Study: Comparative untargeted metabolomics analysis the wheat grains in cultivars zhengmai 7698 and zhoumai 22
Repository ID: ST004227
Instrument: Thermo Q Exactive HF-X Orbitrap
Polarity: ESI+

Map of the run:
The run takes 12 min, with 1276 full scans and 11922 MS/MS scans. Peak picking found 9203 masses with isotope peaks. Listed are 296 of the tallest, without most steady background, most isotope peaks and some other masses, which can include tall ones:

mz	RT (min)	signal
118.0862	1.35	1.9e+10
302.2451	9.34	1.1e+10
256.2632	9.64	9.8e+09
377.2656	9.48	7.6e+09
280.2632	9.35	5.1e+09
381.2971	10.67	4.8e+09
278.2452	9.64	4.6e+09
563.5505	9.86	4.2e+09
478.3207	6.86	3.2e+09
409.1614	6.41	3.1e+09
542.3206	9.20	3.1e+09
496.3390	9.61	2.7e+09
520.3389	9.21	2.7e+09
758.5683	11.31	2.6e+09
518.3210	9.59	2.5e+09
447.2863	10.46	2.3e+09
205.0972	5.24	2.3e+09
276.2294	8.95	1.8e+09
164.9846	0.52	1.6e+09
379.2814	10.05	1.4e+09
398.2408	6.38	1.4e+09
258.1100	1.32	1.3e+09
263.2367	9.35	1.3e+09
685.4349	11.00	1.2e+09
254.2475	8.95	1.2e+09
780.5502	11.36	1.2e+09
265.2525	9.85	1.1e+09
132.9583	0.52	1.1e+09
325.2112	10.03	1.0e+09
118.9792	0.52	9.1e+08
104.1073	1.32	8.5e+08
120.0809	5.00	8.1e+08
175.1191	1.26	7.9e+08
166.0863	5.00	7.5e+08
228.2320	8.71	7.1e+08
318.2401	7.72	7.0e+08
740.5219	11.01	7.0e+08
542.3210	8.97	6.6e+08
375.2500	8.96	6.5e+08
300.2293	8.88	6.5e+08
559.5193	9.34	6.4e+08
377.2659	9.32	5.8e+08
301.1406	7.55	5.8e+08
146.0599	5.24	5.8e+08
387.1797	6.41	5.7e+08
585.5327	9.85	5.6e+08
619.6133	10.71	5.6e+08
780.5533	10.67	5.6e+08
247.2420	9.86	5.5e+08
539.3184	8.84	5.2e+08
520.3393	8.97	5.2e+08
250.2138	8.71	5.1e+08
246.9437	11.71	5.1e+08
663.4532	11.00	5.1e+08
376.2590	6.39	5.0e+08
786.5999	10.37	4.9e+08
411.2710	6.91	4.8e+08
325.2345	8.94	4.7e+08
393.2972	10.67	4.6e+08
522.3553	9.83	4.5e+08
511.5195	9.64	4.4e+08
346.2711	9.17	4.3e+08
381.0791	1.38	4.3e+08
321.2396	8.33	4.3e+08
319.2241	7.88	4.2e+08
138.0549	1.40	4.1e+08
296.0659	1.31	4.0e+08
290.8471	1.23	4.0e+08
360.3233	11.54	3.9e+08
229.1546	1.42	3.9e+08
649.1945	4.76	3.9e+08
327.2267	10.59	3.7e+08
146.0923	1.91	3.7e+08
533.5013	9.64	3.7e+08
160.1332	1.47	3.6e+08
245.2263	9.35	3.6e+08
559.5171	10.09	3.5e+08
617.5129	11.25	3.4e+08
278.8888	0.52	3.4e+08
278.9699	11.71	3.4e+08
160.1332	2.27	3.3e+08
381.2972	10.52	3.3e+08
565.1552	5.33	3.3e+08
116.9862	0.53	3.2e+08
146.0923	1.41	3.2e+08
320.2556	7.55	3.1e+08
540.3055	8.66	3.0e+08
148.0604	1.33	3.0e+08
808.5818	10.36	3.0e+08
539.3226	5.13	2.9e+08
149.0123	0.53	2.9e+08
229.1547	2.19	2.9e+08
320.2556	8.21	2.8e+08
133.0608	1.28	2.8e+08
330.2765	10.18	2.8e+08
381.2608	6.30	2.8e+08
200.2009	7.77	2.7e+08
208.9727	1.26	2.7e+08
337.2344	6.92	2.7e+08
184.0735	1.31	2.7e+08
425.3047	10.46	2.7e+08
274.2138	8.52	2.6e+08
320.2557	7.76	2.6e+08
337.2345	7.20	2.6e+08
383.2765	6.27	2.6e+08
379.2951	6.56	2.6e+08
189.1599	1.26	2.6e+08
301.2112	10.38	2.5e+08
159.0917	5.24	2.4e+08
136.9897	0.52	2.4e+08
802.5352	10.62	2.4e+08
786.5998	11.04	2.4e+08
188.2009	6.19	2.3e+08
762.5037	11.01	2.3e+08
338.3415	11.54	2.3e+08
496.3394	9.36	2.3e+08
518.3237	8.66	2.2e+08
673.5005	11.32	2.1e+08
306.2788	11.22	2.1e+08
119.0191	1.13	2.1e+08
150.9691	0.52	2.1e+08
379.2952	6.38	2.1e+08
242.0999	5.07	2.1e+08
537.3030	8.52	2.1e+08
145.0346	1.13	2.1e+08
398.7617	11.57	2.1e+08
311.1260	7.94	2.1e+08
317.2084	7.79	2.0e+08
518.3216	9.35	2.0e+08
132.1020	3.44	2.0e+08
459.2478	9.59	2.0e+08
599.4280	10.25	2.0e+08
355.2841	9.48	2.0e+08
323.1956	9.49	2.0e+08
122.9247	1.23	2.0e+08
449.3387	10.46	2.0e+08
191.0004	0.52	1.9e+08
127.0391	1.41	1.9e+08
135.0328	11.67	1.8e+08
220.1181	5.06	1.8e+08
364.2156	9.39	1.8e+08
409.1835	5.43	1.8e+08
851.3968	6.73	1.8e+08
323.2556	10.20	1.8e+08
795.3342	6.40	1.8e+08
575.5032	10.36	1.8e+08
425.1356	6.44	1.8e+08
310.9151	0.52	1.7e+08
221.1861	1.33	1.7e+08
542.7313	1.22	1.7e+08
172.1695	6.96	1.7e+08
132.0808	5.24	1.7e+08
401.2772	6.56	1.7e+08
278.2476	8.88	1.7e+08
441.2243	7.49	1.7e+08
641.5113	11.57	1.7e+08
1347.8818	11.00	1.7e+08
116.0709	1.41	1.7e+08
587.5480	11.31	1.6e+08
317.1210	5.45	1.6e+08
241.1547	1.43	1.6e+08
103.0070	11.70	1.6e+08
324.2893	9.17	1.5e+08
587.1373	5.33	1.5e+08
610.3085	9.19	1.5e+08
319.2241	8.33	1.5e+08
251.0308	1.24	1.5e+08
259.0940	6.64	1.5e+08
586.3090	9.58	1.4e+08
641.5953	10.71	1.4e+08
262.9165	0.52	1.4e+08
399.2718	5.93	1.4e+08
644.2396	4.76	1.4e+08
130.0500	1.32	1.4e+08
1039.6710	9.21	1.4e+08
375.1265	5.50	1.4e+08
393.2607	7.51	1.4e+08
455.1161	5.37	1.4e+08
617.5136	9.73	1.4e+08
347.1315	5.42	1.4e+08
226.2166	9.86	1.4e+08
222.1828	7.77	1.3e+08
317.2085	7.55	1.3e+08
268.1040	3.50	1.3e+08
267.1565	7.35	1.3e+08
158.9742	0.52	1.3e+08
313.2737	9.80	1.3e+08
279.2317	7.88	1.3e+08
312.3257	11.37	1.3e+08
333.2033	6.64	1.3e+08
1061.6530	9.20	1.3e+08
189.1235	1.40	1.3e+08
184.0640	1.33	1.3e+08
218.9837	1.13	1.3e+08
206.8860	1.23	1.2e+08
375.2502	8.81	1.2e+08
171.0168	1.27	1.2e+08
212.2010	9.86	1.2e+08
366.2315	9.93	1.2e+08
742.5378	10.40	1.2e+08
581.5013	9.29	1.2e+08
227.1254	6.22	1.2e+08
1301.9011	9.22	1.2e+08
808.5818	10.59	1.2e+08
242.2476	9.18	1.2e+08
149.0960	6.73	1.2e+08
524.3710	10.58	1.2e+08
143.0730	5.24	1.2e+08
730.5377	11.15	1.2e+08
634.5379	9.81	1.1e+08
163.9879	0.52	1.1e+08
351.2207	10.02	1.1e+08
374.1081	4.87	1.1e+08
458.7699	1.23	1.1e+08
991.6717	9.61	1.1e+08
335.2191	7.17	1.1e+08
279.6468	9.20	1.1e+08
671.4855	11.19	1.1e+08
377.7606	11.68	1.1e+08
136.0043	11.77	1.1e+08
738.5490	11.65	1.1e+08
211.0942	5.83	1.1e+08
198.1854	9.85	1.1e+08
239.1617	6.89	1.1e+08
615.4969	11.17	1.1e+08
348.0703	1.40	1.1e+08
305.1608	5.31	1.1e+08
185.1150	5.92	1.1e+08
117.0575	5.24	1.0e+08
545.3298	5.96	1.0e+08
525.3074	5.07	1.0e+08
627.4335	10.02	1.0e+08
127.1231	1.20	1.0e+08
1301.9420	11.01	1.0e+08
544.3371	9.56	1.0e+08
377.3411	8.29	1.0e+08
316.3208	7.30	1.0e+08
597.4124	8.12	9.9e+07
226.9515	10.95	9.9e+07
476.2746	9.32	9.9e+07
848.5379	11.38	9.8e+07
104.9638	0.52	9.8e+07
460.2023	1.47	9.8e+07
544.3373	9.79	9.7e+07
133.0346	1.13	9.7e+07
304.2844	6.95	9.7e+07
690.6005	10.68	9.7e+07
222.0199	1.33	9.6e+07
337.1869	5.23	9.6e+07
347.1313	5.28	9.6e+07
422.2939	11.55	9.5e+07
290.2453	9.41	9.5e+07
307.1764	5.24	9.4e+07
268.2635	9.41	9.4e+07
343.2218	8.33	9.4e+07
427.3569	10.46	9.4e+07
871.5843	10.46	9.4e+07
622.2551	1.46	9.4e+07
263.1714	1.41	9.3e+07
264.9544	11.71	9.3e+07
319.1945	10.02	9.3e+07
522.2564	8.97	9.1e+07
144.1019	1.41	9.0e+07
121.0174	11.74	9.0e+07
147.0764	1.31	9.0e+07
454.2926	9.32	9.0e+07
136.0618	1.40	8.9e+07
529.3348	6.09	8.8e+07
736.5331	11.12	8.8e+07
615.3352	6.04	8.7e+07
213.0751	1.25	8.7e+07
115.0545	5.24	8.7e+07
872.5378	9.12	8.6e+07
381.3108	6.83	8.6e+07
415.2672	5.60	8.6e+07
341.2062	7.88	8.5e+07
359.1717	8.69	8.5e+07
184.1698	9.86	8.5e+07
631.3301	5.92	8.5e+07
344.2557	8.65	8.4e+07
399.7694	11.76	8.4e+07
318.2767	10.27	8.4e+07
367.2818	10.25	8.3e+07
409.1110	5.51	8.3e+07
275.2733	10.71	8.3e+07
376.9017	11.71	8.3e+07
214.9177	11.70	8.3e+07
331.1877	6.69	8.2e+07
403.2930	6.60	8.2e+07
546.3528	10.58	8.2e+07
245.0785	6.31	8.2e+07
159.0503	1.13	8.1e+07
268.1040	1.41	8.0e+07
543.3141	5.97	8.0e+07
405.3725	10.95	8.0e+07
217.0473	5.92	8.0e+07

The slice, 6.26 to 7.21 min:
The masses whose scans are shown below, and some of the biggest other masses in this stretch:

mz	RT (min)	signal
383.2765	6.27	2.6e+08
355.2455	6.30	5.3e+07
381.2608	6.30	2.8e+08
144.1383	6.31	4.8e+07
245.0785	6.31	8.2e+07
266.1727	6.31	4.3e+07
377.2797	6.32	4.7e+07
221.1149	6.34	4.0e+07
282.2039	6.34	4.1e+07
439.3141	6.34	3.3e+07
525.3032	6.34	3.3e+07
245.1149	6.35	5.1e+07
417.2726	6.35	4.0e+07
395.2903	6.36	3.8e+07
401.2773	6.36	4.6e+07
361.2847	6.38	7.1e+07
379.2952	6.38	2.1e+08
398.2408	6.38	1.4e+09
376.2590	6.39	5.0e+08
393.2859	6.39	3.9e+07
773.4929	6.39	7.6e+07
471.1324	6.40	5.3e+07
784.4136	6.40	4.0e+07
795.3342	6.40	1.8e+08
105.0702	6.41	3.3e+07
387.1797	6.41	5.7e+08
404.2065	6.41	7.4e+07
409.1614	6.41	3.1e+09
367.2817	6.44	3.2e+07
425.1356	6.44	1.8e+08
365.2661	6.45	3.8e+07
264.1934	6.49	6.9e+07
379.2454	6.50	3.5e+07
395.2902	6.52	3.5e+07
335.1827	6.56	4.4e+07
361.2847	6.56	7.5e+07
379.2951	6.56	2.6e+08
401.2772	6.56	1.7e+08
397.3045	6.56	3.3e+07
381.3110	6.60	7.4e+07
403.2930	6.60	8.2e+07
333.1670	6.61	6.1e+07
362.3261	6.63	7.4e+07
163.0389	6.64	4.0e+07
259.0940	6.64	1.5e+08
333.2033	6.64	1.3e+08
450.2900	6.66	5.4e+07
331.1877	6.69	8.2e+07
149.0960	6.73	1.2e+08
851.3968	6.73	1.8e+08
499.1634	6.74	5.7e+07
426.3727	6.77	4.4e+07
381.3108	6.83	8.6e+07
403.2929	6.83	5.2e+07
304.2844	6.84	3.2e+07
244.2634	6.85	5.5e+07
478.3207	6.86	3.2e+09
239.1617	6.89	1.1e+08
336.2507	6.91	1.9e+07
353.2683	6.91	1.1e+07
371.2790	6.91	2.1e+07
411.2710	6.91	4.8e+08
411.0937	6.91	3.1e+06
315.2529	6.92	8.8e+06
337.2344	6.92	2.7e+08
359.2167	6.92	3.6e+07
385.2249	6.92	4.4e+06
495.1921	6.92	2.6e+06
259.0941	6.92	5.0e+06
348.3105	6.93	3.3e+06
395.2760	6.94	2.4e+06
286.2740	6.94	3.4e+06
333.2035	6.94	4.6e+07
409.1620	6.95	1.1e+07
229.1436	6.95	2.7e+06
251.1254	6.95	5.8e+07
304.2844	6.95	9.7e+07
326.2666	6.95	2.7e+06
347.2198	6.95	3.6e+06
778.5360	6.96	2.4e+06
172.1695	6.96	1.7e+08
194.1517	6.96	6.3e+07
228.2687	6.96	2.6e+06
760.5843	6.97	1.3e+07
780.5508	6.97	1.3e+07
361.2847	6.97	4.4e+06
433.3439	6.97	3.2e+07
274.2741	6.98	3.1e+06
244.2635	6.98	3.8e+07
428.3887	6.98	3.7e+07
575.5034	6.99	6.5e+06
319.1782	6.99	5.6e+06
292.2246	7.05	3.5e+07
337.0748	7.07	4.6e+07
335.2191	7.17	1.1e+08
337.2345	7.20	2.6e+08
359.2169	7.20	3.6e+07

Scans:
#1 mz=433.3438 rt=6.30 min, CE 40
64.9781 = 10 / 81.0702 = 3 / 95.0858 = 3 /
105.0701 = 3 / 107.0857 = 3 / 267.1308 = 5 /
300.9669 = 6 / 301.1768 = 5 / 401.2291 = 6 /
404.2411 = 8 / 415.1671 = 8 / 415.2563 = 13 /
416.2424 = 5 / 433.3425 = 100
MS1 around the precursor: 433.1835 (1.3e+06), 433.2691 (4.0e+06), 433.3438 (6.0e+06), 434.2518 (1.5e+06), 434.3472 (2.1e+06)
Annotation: Small ions: 107.0857 C8H11+, 105.0701 C8H9+, 95.0858 C7H11+, 81.0702 C6H9+. The spectrum may be mixed.

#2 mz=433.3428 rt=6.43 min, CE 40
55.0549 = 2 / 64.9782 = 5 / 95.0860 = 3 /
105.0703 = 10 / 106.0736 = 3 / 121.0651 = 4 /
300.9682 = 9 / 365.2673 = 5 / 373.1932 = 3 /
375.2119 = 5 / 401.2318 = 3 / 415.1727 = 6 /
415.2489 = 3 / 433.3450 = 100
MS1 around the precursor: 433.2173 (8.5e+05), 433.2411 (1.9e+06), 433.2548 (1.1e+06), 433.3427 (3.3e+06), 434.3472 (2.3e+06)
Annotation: Small ions: 121.0651 C8H9O+, 105.0703 C8H9+, 95.0860 C7H11+, 55.0549 C4H7+. The spectrum may be mixed.

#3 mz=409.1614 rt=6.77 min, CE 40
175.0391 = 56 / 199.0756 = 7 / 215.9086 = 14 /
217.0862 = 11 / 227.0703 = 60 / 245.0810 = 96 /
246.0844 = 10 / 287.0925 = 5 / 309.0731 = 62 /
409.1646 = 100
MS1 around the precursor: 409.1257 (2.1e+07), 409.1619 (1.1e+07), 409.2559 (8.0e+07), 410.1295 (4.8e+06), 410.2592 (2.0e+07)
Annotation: Likely formula C22H26O6 ([M+Na]+, ion C22H26NaO6+). This scan alone may not settle the call. Confidence 0.81. The spectrum may be mixed.
Annotated peaks: 409.1646 = precursor | 309.0731 = C16H14NaO5+ | 287.0925 = C16H15O5+ | 245.0810 = C14H13O4+ | 227.0703 = C14H11O3+ | 217.0862 = C13H13O3+ | 199.0756 = C13H11O2+ | 175.0391 = C10H7O3+

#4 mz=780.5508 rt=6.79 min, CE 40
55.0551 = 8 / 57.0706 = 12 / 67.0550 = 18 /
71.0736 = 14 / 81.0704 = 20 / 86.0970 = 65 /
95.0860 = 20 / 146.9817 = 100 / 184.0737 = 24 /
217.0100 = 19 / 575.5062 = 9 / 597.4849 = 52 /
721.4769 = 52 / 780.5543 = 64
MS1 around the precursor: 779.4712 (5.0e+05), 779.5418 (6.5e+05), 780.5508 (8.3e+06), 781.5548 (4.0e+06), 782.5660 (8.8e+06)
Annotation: Likely formula C42H80NO8P ([M+Na]+, ion C42H80NNaO8P+). Confidence 0.89.
Annotated peaks: 780.5543 = precursor | 575.5062 = C37H67O4+ | 146.9817 = C2H5NaO4P+ | 95.0860 = C7H11+ | 86.0970 = C5H12N+ | 81.0704 = C6H9+ | 67.0550 = C5H7+ | 57.0706 = C4H9+ | 55.0551 = C4H7+

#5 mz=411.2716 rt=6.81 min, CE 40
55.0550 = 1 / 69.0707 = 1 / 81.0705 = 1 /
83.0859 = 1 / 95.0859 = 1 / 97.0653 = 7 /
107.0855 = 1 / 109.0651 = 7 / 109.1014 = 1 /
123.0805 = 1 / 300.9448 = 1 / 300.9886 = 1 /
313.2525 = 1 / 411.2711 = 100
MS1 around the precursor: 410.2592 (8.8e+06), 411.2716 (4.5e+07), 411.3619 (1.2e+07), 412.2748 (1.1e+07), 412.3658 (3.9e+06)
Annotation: Ranked ion formulas (unconfirmed): C27H39OS+ 0.36; C21H40NaO6+ 0.28. Small ions: 123.0805 C8H11O+, 109.1014 C8H13+, 109.0651 C7H9O+, 107.0855 C8H11+, 97.0653 C6H9O+, 95.0859 C7H11+, 83.0859 C6H11+, 81.0705 C6H9+, 69.0707 C5H9+, 55.0550 C4H7+.

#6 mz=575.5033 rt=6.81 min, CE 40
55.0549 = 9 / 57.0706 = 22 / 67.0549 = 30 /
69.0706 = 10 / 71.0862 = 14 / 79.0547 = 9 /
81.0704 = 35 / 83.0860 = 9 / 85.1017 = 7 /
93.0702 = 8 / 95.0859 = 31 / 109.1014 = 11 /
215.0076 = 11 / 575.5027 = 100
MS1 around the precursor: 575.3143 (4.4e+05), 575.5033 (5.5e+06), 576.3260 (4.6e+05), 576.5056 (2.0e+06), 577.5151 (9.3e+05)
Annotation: Likely formula C37H68O5 ([M+H-H2O]+, ion C37H67O4+). Confidence 0.93. Class: Glycerolipids.
Annotated peaks: 575.5027 = precursor | 109.1014 = C8H13+ | 95.0859 = C7H11+ | 93.0702 = C7H9+ | 85.1017 = C6H13+ | 83.0860 = C6H11+ | 81.0704 = C6H9+ | 79.0547 = C6H7+ | 71.0862 = C5H11+ | 69.0706 = C5H9+ | 67.0549 = C5H7+ | 57.0706 = C4H9+ | 55.0549 = C4H7+

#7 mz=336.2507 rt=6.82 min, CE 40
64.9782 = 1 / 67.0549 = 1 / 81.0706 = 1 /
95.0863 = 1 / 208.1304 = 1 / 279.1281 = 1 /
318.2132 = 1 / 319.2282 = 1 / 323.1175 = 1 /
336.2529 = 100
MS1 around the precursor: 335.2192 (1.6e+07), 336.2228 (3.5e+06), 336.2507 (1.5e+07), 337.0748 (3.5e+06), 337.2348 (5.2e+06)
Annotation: Best ion formula, uncertain: C18H35NNaO3+. This scan alone may not settle the call.

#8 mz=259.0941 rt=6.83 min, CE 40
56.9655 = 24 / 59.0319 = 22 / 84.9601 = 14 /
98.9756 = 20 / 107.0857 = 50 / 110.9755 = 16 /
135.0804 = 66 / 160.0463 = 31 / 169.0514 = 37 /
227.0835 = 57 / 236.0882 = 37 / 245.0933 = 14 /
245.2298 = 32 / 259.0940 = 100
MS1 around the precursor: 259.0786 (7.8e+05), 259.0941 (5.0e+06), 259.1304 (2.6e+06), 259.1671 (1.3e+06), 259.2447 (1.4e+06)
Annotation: Small ions: 169.0514 C9H5N4+, 107.0857 C8H11+. The spectrum may be mixed.

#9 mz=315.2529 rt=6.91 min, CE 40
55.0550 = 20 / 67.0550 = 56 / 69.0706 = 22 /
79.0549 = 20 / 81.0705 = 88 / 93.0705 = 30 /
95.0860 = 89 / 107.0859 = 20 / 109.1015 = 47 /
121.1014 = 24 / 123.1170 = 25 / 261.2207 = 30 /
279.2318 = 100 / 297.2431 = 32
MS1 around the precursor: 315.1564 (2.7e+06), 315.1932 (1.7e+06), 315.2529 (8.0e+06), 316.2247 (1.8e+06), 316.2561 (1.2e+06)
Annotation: A weak lead: FA 18:1;O2, C18H34O4, [M+H]+. Confidence 0.54.
Annotated peaks: 297.2431 = C18H33O3+ | 279.2318 = C18H31O2+ | 123.1170 = C9H15+ | 121.1014 = C9H13+ | 109.1015 = C8H13+ | 107.0859 = C8H11+ | 95.0860 = C7H11+ | 93.0705 = C7H9+ | 81.0705 = C6H9+ | 79.0549 = C6H7+ | 69.0706 = C5H9+ | 67.0550 = C5H7+ | 55.0550 = C4H7+

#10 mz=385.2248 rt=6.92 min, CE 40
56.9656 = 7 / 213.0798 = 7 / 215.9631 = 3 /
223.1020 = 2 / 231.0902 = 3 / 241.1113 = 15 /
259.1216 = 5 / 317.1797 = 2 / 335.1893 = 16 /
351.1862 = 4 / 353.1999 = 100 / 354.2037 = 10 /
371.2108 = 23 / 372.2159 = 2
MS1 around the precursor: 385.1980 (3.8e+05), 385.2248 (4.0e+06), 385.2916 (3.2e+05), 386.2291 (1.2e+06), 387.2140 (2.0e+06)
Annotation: Ranked ion formulas (unconfirmed): C20H34ClN2O3+ 0.32. Precursor loses CH4O to 353.1999.

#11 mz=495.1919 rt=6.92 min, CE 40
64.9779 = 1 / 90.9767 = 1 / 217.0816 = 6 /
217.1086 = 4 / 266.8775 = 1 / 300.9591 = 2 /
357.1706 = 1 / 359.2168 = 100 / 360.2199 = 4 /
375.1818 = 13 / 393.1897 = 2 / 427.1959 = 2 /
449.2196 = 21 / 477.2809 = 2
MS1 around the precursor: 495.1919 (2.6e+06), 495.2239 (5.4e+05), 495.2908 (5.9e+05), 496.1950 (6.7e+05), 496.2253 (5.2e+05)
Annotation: Ranked ion formulas (unconfirmed): C28H32FN2OS2+ 0.31.

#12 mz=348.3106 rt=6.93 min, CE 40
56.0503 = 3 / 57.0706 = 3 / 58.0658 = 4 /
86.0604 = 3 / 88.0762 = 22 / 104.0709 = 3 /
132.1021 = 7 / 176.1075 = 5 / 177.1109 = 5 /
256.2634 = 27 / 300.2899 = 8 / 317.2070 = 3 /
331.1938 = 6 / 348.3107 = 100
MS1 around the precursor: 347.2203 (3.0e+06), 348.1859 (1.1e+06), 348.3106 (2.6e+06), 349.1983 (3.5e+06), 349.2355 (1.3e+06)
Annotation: Composition C19H42NO4+; not identified further. Confidence 0.97.
Annotated peaks: 348.3107 = precursor | 300.2899 = C18H38NO2+ | 256.2634 = C16H34NO+ | 132.1021 = C6H14NO2+ | 104.0709 = C4H10NO2+ | 88.0762 = C4H10NO+ | 86.0604 = C4H8NO+ | 58.0658 = C3H8N+ | 57.0706 = C4H9+ | 56.0503 = C3H6N+

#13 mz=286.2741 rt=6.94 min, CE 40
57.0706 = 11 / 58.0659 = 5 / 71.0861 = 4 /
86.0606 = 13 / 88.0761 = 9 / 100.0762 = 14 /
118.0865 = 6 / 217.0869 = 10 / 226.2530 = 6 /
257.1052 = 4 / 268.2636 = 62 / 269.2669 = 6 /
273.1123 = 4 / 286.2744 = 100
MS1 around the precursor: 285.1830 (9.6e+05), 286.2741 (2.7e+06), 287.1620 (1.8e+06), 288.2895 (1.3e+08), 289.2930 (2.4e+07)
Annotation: Likely formula C17H35NO2 ([M+H]+, ion C17H36NO2+). Confidence 0.86.
Annotated peaks: 286.2744 = precursor | 268.2636 = C17H34NO+ | 226.2530 = C15H32N+ | 118.0865 = C5H12NO2+ | 100.0762 = C5H10NO+ | 88.0761 = C4H10NO+ | 86.0606 = C4H8NO+ | 71.0861 = C5H11+ | 58.0659 = C3H8N+ | 57.0706 = C4H9+

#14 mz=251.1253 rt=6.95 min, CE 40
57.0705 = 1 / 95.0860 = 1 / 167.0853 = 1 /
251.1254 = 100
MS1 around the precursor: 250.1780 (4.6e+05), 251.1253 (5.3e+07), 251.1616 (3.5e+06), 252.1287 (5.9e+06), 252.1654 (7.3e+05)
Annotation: Likely formula C12H20O4 ([M+Na]+, ion C12H20NaO4+). Confidence 0.93. Class: Fatty Acyls. This ion alone may not settle the call.
Annotated peaks: 251.1254 = precursor | 95.0860 = C7H11+ | 57.0705 = C4H9+

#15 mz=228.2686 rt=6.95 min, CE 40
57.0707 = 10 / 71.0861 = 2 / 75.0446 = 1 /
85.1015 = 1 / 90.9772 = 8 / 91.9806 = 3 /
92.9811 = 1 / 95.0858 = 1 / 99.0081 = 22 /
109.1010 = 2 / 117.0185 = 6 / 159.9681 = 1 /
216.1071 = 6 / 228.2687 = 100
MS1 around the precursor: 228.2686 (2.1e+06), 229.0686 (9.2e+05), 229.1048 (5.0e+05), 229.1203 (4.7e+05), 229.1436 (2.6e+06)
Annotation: Best ion formula, uncertain: C15H34N+.

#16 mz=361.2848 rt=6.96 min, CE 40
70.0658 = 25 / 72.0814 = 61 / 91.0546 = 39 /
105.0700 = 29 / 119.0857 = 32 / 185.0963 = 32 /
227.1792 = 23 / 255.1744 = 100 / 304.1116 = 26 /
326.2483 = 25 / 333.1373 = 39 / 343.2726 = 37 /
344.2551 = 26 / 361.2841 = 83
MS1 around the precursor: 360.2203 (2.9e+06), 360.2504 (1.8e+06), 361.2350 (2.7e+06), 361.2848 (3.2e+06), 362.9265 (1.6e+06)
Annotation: Best ion formula, uncertain: C22H37N2O2+. The call may need more than this one scan. Confidence 0.81. The spectrum may be mixed.
Annotated peaks: 361.2841 = precursor | 326.2483 = C22H32NO+ | 227.1792 = C17H23+ | 185.0963 = C13H13O+ | 119.0857 = C9H11+ | 105.0700 = C8H9+ | 91.0546 = C7H7+ | 72.0814 = C4H10N+ | 70.0658 = C4H8N+

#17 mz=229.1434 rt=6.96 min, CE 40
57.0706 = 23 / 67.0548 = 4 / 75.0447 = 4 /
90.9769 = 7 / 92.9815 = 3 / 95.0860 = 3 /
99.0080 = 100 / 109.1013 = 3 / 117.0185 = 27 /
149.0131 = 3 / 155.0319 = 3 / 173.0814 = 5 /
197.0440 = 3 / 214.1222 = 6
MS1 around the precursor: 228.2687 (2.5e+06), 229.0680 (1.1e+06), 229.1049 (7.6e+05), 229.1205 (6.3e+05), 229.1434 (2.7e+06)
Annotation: Elutes with scan 14, and the two masses fit one molecule, C12H20O4, as [M+Na]+ there and [M+H]+ here. The ion is then C12H21O4+.
Possible structures for C12H20O4 [M+H]+ (probability): Dibutyl maleate, CCCCOC(=O)C=CC(=O)OCCCC, p=0.10 | bis(2-methylpropyl) (E)-but-2-enedioate, CC(C)COC(=O)C=CC(=O)OCC(C)C, p=0.10 | bis(2-methylpropyl) 2-methylidenepropanedioate, C=C(C(=O)OCC(C)C)C(=O)OCC(C)C, p=0.04 | not listed, p=0.76
Annotated peaks: 173.0814 = C8H13O4+ | 117.0185 = C4H5O4+ | 99.0080 = C4H3O3+ | 67.0548 = C5H7+ | 57.0706 = C4H9+

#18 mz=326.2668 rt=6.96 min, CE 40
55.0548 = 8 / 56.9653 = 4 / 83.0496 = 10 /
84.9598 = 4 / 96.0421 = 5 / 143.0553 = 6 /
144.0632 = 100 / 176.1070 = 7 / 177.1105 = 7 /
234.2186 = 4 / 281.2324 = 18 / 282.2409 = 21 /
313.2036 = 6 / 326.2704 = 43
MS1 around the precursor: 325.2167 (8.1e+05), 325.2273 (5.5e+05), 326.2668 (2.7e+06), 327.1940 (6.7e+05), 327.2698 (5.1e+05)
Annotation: [M+Na]+ of C17H37NO3; a weak lead is N,N-bis(2-hydroxyethyl)tridecan-1-amine oxide, CCCCCCCCCCCCC[N+]([O-])(CCO)CCO or something close to it. Confidence 0.50. Class: Organonitrogen compounds. This ion alone may not settle the call.
Annotated peaks: 326.2704 = precursor | 282.2409 = C15H33NNaO2+ | 144.0632 = C4H11NNaO3+ | 96.0421 = C3H7NNaO+ | 83.0496 = C5H7O+ | 55.0548 = C4H7+

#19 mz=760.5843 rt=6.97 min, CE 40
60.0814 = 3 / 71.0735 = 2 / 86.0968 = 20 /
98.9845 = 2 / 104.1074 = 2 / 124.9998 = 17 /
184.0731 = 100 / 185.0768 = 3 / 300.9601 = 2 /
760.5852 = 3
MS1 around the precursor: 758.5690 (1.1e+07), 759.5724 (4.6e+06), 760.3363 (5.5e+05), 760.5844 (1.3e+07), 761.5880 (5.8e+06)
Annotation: Lipid: PC 34:1 (C42H82NO8P, [M+H]+).
Annotated peaks: 760.5852 = precursor | 184.0731 = C5H15NO4P+ | 124.9998 = C2H6O4P+ | 86.0968 = C5H12N+

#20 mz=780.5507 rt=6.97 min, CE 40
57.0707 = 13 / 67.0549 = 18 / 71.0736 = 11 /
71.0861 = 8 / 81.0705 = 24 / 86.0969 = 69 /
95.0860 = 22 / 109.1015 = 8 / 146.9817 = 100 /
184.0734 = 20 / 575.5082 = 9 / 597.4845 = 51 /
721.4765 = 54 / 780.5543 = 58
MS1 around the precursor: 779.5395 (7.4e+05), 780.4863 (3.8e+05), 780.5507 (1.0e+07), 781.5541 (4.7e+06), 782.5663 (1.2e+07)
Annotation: Likely formula C42H80NO8P ([M+Na]+, ion C42H80NNaO8P+). Confidence 0.89. Class: Glycerophospholipids.
Annotated peaks: 780.5543 = precursor | 146.9817 = C2H5NaO4P+ | 109.1015 = C8H13+ | 95.0860 = C7H11+ | 86.0969 = C5H12N+ | 81.0705 = C6H9+ | 71.0861 = C5H11+ | 67.0549 = C5H7+ | 57.0707 = C4H9+

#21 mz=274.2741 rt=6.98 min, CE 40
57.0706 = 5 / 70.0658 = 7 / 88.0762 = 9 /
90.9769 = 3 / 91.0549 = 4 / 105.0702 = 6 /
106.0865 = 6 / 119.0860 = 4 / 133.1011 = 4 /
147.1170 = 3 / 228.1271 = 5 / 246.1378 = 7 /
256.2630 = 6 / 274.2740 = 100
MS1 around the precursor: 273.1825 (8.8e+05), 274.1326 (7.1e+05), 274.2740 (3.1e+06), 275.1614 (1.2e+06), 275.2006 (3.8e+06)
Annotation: Composition C16H36NO2+; not identified further.

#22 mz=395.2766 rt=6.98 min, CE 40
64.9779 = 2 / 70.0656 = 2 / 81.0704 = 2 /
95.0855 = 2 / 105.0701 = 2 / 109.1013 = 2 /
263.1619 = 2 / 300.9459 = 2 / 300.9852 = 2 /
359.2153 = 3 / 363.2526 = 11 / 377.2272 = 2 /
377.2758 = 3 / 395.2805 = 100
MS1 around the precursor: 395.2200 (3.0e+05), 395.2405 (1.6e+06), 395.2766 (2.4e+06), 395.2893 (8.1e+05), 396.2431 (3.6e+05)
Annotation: Precursor loses CH4O to 363.2526. Small ions: 109.1013 C8H13+, 105.0701 C8H9+, 95.0855 C7H11+, 81.0704 C6H9+, 70.0656 C4H8N+. The spectrum may be mixed.

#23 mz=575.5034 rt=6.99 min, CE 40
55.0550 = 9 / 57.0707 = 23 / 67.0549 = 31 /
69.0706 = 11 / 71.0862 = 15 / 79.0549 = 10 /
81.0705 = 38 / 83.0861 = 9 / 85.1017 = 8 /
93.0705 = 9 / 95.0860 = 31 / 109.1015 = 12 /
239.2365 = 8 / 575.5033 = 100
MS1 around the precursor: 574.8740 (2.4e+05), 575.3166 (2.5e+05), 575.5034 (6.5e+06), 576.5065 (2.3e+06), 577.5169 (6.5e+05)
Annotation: Likely formula C37H68O5 ([M+H-H2O]+, ion C37H67O4+). Confidence 0.94.
Annotated peaks: 575.5033 = precursor | 109.1015 = C8H13+ | 95.0860 = C7H11+ | 93.0705 = C7H9+ | 85.1017 = C6H13+ | 83.0861 = C6H11+ | 81.0705 = C6H9+ | 79.0549 = C6H7+ | 71.0862 = C5H11+ | 69.0706 = C5H9+ | 67.0549 = C5H7+ | 57.0707 = C4H9+ | 55.0550 = C4H7+

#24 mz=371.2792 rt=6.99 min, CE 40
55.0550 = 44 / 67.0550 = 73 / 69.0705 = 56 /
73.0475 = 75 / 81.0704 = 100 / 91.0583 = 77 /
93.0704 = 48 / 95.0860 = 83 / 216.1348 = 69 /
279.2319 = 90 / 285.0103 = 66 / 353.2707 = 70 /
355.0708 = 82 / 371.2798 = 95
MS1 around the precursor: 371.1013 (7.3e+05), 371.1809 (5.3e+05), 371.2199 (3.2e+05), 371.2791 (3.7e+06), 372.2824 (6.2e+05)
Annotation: Likely the lipid MG 18:2;O (C21H38O5, [M+H]+). Confidence 0.71.
Annotated peaks: 371.2798 = precursor | 353.2707 = C21H37O4+ | 279.2319 = C18H31O2+ | 95.0860 = C7H11+ | 93.0704 = C7H9+ | 81.0704 = C6H9+ | 69.0705 = C5H9+ | 67.0550 = C5H7+ | 55.0550 = C4H7+

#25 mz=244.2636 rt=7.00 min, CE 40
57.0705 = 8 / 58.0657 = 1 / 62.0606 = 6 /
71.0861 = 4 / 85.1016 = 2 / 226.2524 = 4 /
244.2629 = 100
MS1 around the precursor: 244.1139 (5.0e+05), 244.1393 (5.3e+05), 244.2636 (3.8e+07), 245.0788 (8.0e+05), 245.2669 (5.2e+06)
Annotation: Likely formula C15H33NO ([M+H]+, ion C15H34NO+). Confidence 0.97.
Possible structures for C15H33NO [M+H]+ (probability): 2-(tridecan-2-ylamino)ethanol, CCCCCCCCCCCC(C)NCCO, p=0.15 | not listed, p=0.85
Annotated peaks: 244.2629 = precursor | 85.1016 = C6H13+ | 71.0861 = C5H11+ | 62.0606 = C2H8NO+ | 58.0657 = C3H8N+ | 57.0705 = C4H9+

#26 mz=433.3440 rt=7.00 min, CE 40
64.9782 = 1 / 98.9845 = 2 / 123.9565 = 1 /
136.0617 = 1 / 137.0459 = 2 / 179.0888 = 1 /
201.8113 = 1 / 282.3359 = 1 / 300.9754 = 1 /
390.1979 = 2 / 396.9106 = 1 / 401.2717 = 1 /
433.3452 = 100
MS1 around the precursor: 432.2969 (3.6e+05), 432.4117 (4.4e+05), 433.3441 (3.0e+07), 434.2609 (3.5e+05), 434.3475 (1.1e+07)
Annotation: Best ion formula, uncertain: C29H46NaO+. This ion alone may not settle the call.

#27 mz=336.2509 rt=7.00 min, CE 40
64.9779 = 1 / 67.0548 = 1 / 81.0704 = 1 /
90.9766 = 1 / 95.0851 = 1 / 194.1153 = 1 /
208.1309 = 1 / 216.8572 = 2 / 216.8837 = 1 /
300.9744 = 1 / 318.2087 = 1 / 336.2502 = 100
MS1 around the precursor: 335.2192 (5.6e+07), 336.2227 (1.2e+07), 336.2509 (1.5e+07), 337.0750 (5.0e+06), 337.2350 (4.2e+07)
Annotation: Best ion formula, uncertain: C18H35NNaO3+. This scan alone may not settle the call.

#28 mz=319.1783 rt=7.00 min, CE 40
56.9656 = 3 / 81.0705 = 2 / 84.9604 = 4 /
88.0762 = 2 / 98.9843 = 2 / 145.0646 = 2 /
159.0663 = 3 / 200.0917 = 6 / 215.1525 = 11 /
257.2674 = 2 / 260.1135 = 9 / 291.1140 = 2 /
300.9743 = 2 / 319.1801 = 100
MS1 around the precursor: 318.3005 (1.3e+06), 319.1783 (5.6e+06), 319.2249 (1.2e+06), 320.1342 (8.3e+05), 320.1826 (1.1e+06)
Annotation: Likely formula C19H24N2O ([M+Na]+, ion C19H24N2NaO+). This ion alone may not settle the call. Confidence 0.92.
Annotated peaks: 319.1801 = precursor | 215.1525 = C12H20N2Na+ | 200.0917 = C10H13N2NaO+• | 159.0663 = C8H10NNaO+• | 145.0646 = C10H9O+ | 88.0762 = C4H10NO+ | 81.0705 = C6H9+

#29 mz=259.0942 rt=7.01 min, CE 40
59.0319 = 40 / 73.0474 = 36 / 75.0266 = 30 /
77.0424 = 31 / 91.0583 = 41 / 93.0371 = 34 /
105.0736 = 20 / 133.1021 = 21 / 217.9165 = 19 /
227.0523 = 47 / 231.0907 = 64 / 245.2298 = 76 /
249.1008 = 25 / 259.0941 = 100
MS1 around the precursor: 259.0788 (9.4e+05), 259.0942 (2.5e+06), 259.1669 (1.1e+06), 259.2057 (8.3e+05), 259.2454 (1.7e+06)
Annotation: Best ion formula, uncertain: C13H16NaO4+. The call may need more than this one scan. Some main peaks are unassigned, so the spectrum may be mixed. The spectrum may be mixed.

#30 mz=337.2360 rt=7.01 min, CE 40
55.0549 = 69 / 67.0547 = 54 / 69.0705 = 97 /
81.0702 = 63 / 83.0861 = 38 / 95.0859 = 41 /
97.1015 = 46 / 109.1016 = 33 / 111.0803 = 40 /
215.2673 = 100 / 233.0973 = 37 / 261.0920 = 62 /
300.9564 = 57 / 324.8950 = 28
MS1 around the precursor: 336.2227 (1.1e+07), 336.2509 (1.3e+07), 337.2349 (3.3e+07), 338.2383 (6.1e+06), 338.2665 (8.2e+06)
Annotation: Appears at about the same time as scan 9, and together they fit one molecule, C18H34O4, as [M+H]+ there and [M+Na]+ here. Going by this scan only: Best ion formula, uncertain: C20H33O4+. This scan alone may not settle the call. Confidence 0.77.
Annotated peaks: 111.0803 = C7H11O+ | 109.1016 = C8H13+ | 97.1015 = C7H13+ | 95.0859 = C7H11+ | 83.0861 = C6H11+ | 81.0702 = C6H9+ | 69.0705 = C5H9+ | 67.0547 = C5H7+ | 55.0549 = C4H7+

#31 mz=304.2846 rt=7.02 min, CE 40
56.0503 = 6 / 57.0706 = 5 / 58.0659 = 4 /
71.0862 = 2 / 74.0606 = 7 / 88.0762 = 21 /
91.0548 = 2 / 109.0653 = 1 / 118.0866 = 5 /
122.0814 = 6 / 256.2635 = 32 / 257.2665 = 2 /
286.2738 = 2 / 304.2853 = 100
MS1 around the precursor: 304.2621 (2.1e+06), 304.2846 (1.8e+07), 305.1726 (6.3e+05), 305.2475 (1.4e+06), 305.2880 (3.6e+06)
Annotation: Elutes with scan 18, and together they fit one molecule, C17H37NO3, as [M+Na]+ there and [M+H]+ here. So this ion is probably C17H38NO3+.
Annotated peaks: 304.2853 = precursor | 286.2738 = C17H36NO2+ | 256.2635 = C16H34NO+ | 122.0814 = C4H12NO3+ | 118.0866 = C5H12NO2+ | 109.0653 = C7H9O+ | 91.0548 = C7H7+ | 88.0762 = C4H10NO+ | 74.0606 = C3H8NO+ | 71.0862 = C5H11+ | 58.0659 = C3H8N+ | 57.0706 = C4H9+ | 56.0503 = C3H6N+

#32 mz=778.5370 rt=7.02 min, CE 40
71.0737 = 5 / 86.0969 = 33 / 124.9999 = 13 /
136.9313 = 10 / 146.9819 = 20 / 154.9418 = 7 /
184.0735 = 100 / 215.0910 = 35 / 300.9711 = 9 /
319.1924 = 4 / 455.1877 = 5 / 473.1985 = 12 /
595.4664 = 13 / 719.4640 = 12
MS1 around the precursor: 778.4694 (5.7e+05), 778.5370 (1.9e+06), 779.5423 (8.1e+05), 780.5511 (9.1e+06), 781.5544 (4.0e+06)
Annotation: Likely formula C44H76NO8P ([M+H]+, ion C44H77NO8P+). Confidence 0.75. Class: Glycerophospholipids.
Annotated peaks: 719.4640 = C41H68O8P+ | 319.1924 = C19H27O4+ | 184.0735 = C5H15NO4P+ | 124.9999 = C2H6O4P+ | 86.0969 = C5H12N+

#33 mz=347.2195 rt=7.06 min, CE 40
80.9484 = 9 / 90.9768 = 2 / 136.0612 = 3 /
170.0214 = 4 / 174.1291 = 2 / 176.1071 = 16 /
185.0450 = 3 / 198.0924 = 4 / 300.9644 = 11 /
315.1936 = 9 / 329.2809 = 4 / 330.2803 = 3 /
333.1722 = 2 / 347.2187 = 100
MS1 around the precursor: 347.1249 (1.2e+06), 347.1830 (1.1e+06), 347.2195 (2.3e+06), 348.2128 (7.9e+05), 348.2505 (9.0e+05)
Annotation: Best ion formula, uncertain: C19H32NaO4+. This ion alone may not settle the call. The spectrum may be mixed.

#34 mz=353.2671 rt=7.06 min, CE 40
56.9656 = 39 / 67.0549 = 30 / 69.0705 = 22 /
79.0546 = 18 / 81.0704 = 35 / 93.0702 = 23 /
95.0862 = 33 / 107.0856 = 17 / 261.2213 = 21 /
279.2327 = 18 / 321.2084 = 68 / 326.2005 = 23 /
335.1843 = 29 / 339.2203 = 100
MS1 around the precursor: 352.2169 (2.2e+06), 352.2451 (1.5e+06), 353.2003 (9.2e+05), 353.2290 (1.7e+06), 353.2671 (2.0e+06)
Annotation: Small ions: 107.0856 C8H11+, 95.0862 C7H11+, 93.0702 C7H9+, 81.0704 C6H9+, 79.0546 C6H7+, 69.0705 C5H9+, 67.0549 C5H7+. The spectrum may be mixed.

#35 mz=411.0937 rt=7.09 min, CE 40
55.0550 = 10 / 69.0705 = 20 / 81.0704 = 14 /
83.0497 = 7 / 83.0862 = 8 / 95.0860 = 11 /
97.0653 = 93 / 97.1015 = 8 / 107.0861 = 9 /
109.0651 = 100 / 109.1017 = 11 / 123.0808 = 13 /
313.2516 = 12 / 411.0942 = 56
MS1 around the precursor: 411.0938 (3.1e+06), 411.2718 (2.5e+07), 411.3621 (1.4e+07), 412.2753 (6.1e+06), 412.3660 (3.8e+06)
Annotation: Ranked ion formulas (unconfirmed): C19H15N4O7+ 0.34; C18H19O11+ 0.20. Small ions: 123.0808 C8H11O+, 109.1017 C8H13+, 109.0651 C7H9O+, 107.0861 C8H11+, 97.1015 C7H13+, 97.0653 C6H9O+, 95.0860 C7H11+, 83.0862 C6H11+, 83.0497 C5H7O+, 81.0704 C6H9+, 69.0705 C5H9+, 55.0550 C4H7+. The spectrum may be mixed.

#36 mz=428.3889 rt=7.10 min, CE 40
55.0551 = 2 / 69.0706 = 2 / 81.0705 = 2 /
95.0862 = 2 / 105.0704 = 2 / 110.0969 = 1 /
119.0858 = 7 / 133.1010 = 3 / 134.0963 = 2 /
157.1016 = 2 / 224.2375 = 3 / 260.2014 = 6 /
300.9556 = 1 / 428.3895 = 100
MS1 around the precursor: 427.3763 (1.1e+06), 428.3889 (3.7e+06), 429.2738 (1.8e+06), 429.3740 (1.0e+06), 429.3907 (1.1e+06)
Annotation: Composition C29H50NO+; not identified further. Confidence 0.91.
Annotated peaks: 428.3895 = precursor | 260.2014 = C17H26NO+ | 224.2375 = C15H30N+ | 157.1016 = C12H13+ | 134.0963 = C9H12N+ | 133.1010 = C10H13+ | 119.0858 = C9H11+ | 110.0969 = C7H12N+ | 105.0704 = C8H9+ | 95.0862 = C7H11+ | 81.0705 = C6H9+ | 69.0706 = C5H9+ | 55.0551 = C4H7+

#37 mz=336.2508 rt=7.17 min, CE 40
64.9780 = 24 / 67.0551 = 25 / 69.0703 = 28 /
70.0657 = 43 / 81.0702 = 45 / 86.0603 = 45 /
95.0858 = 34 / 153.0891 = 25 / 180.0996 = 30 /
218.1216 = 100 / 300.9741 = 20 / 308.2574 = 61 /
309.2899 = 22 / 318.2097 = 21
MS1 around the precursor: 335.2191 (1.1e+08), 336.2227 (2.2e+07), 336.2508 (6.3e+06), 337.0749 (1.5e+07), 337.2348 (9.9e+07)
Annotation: Composition C18H35NNaO3+; not identified further. This ion alone may not settle the call. Confidence 0.93. The spectrum may be mixed.
Annotated peaks: 308.2574 = C17H35NNaO2+ | 180.0996 = C8H15NNaO2+ | 153.0891 = C7H14NaO2+ | 95.0858 = C7H11+ | 86.0603 = C4H8NO+ | 81.0702 = C6H9+ | 70.0657 = C4H8N+ | 69.0703 = C5H9+ | 67.0551 = C5H7+

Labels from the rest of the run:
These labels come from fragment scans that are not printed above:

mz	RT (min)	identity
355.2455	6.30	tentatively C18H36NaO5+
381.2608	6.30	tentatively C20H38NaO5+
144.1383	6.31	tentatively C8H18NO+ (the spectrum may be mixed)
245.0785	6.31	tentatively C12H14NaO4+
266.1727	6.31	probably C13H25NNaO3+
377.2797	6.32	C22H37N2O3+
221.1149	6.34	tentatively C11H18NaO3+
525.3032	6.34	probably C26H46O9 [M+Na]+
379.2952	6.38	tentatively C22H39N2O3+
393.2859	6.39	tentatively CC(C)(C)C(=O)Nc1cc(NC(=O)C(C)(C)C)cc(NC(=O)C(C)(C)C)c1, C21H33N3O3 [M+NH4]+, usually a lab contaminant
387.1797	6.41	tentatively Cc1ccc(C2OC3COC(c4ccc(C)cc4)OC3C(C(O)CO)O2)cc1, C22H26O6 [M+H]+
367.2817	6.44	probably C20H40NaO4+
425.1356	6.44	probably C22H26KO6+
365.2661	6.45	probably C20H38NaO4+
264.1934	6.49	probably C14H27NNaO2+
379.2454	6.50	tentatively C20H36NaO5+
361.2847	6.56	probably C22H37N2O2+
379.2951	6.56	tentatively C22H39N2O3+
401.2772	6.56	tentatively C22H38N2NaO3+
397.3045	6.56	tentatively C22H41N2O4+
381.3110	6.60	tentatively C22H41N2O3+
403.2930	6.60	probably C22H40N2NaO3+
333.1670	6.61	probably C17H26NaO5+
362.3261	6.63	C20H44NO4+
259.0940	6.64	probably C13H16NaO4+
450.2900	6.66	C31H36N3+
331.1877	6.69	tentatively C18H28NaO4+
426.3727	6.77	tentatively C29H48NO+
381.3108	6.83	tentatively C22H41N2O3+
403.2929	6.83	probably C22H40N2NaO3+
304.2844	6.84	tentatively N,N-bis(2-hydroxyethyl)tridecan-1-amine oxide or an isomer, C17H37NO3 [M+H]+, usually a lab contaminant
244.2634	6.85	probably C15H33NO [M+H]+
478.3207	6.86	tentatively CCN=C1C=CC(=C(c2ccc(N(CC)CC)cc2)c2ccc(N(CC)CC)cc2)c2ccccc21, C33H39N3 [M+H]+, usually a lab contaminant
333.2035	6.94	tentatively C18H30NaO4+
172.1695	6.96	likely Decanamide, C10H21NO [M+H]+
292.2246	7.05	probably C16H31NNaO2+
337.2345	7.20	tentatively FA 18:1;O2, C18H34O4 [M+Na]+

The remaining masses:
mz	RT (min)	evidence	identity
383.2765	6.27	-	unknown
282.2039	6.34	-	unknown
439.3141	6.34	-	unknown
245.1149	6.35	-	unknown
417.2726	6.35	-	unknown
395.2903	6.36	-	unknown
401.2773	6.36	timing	probably [M+Na]+ of the molecule that gives 379.2952 (tentatively C22H38N2O3)
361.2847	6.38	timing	probably [M+H-H2O]+ of the molecule that gives 379.2952 (tentatively C22H38N2O3)
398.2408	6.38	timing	probably [M+Na]+ of the molecule that gives 393.2859 (C21H33N3O3), usually a lab contaminant
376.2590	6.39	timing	probably [M+H]+ of the molecule that gives 393.2859 (C21H33N3O3), usually a lab contaminant
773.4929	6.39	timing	probably [2M+Na]+ of the molecule that gives 393.2859 (C21H33N3O3), usually a lab contaminant
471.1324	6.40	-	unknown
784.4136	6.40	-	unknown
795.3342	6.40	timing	probably [2M+Na]+ of the molecule that gives 387.1797 (C22H26O6)
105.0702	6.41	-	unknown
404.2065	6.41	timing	probably [M+NH4]+ of the molecule that gives 387.1797 (C22H26O6)
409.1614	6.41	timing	probably [M+Na]+ of the molecule that gives 387.1797 (C22H26O6)
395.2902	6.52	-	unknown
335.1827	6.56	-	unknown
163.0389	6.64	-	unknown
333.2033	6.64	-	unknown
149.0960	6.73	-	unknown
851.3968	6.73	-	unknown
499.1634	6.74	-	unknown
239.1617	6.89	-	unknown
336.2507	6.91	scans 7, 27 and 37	tentatively C18H35NNaO3+
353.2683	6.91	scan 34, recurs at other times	unknown (perhaps background, or a peak's tail)
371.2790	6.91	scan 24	likely MG 18:2;O, C21H38O5 [M+H]+
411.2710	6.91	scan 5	unknown
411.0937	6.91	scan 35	unknown
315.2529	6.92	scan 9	tentatively FA 18:1;O2, C18H34O4 [M+H]+
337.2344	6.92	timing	probably [M+Na]+ of the molecule that gives 315.2529 (tentatively FA 18:1;O2)
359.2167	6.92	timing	probably [M+2Na-H]+ of the molecule that gives 315.2529 (tentatively FA 18:1;O2)
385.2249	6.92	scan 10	unknown
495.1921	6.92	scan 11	unknown
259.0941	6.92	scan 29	tentatively C13H16NaO4+ (the spectrum may be mixed)
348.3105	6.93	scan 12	C19H42NO4+
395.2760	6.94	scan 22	unknown
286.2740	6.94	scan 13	probably C17H35NO2 [M+H]+
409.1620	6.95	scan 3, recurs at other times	probably C22H26O6 [M+Na]+ (the spectrum may be mixed) (perhaps background, or a peak's tail)
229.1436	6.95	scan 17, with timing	probably [M+H]+ of the molecule that gives 251.1254 (C12H20O4)
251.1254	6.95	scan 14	probably C12H20O4 [M+Na]+
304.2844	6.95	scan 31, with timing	probably [M+H]+ of the molecule that gives 326.2666 (C17H37NO3), usually a lab contaminant
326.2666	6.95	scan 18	tentatively N,N-bis(2-hydroxyethyl)tridecan-1-amine oxide or an isomer, C17H37NO3 [M+Na]+, usually a lab contaminant
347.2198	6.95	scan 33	tentatively C19H32NaO4+ (the spectrum may be mixed)
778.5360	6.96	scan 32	probably C44H76NO8P [M+H]+
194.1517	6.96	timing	probably [M+Na]+ of the molecule that gives 172.1695 (likely Decanamide)
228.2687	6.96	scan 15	tentatively C15H34N+
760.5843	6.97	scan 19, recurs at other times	PC 34:1, C42H82NO8P [M+H]+ (perhaps background, or a peak's tail)
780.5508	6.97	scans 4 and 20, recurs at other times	probably C42H80NO8P [M+Na]+ (perhaps background, or a peak's tail)
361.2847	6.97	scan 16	tentatively C22H37N2O2+ (the spectrum may be mixed)
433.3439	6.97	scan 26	tentatively C29H46NaO+
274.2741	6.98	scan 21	probably C16H36NO2+
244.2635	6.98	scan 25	probably C15H33NO [M+H]+
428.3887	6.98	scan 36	C29H50NO+
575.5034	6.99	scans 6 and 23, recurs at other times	probably C37H68O5 [M+H-H2O]+ (perhaps background, or a peak's tail)
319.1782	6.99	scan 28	probably C19H24N2O [M+Na]+
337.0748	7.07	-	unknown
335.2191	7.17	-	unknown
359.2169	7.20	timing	probably [M+2Na-H]+ of the molecule that gives 337.2345 (tentatively FA 18:1;O2)

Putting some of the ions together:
- At 6.38 min, 3 masses probably come from one molecule, C22H38N2O3: 379.2952 [M+H]+, 401.2773 [M+Na]+ and 361.2847 [M+H-H2O]+.
- At 6.39 min, 4 masses probably come from one molecule, tentatively CC(C)(C)C(=O)Nc1cc(NC(=O)C(C)(C)C)cc(NC(=O)C(C)(C)C)c1 (C21H33N3O3), usually a lab contaminant: 393.2859 [M+NH4]+, 376.2590 [M+H]+, 398.2408 [M+Na]+ and 773.4929 [2M+Na]+.
- At 6.41 min, 4 masses probably come from one molecule, tentatively Cc1ccc(C2OC3COC(c4ccc(C)cc4)OC3C(C(O)CO)O2)cc1 (C22H26O6): 387.1797 [M+H]+, 409.1614 [M+Na]+, 404.2065 [M+NH4]+ and 795.3342 [2M+Na]+.
- At 6.92 min, 3 masses probably come from one molecule, tentatively FA 18:1;O2 (C18H34O4): 315.2529 [M+H]+, 337.2344 [M+Na]+ and 359.2167 [M+2Na-H]+.
- At 6.95 min, 2 masses probably come from one molecule, tentatively N,N-bis(2-hydroxyethyl)tridecan-1-amine oxide or an isomer (C17H37NO3), usually a lab contaminant: 326.2666 [M+Na]+ and 304.2844 [M+H]+.
- At 6.95 min, 2 masses probably come from one molecule, C12H20O4: 251.1254 [M+Na]+ and 229.1436 [M+H]+.
- At 6.96 min, 2 masses probably come from one molecule, likely Decanamide (C10H21NO): 172.1695 [M+H]+ and 194.1517 [M+Na]+.
- At 7.20 min, 2 masses probably come from one molecule, tentatively FA 18:1;O2 (C18H34O4): 337.2345 [M+Na]+ and 359.2169 [M+2Na-H]+.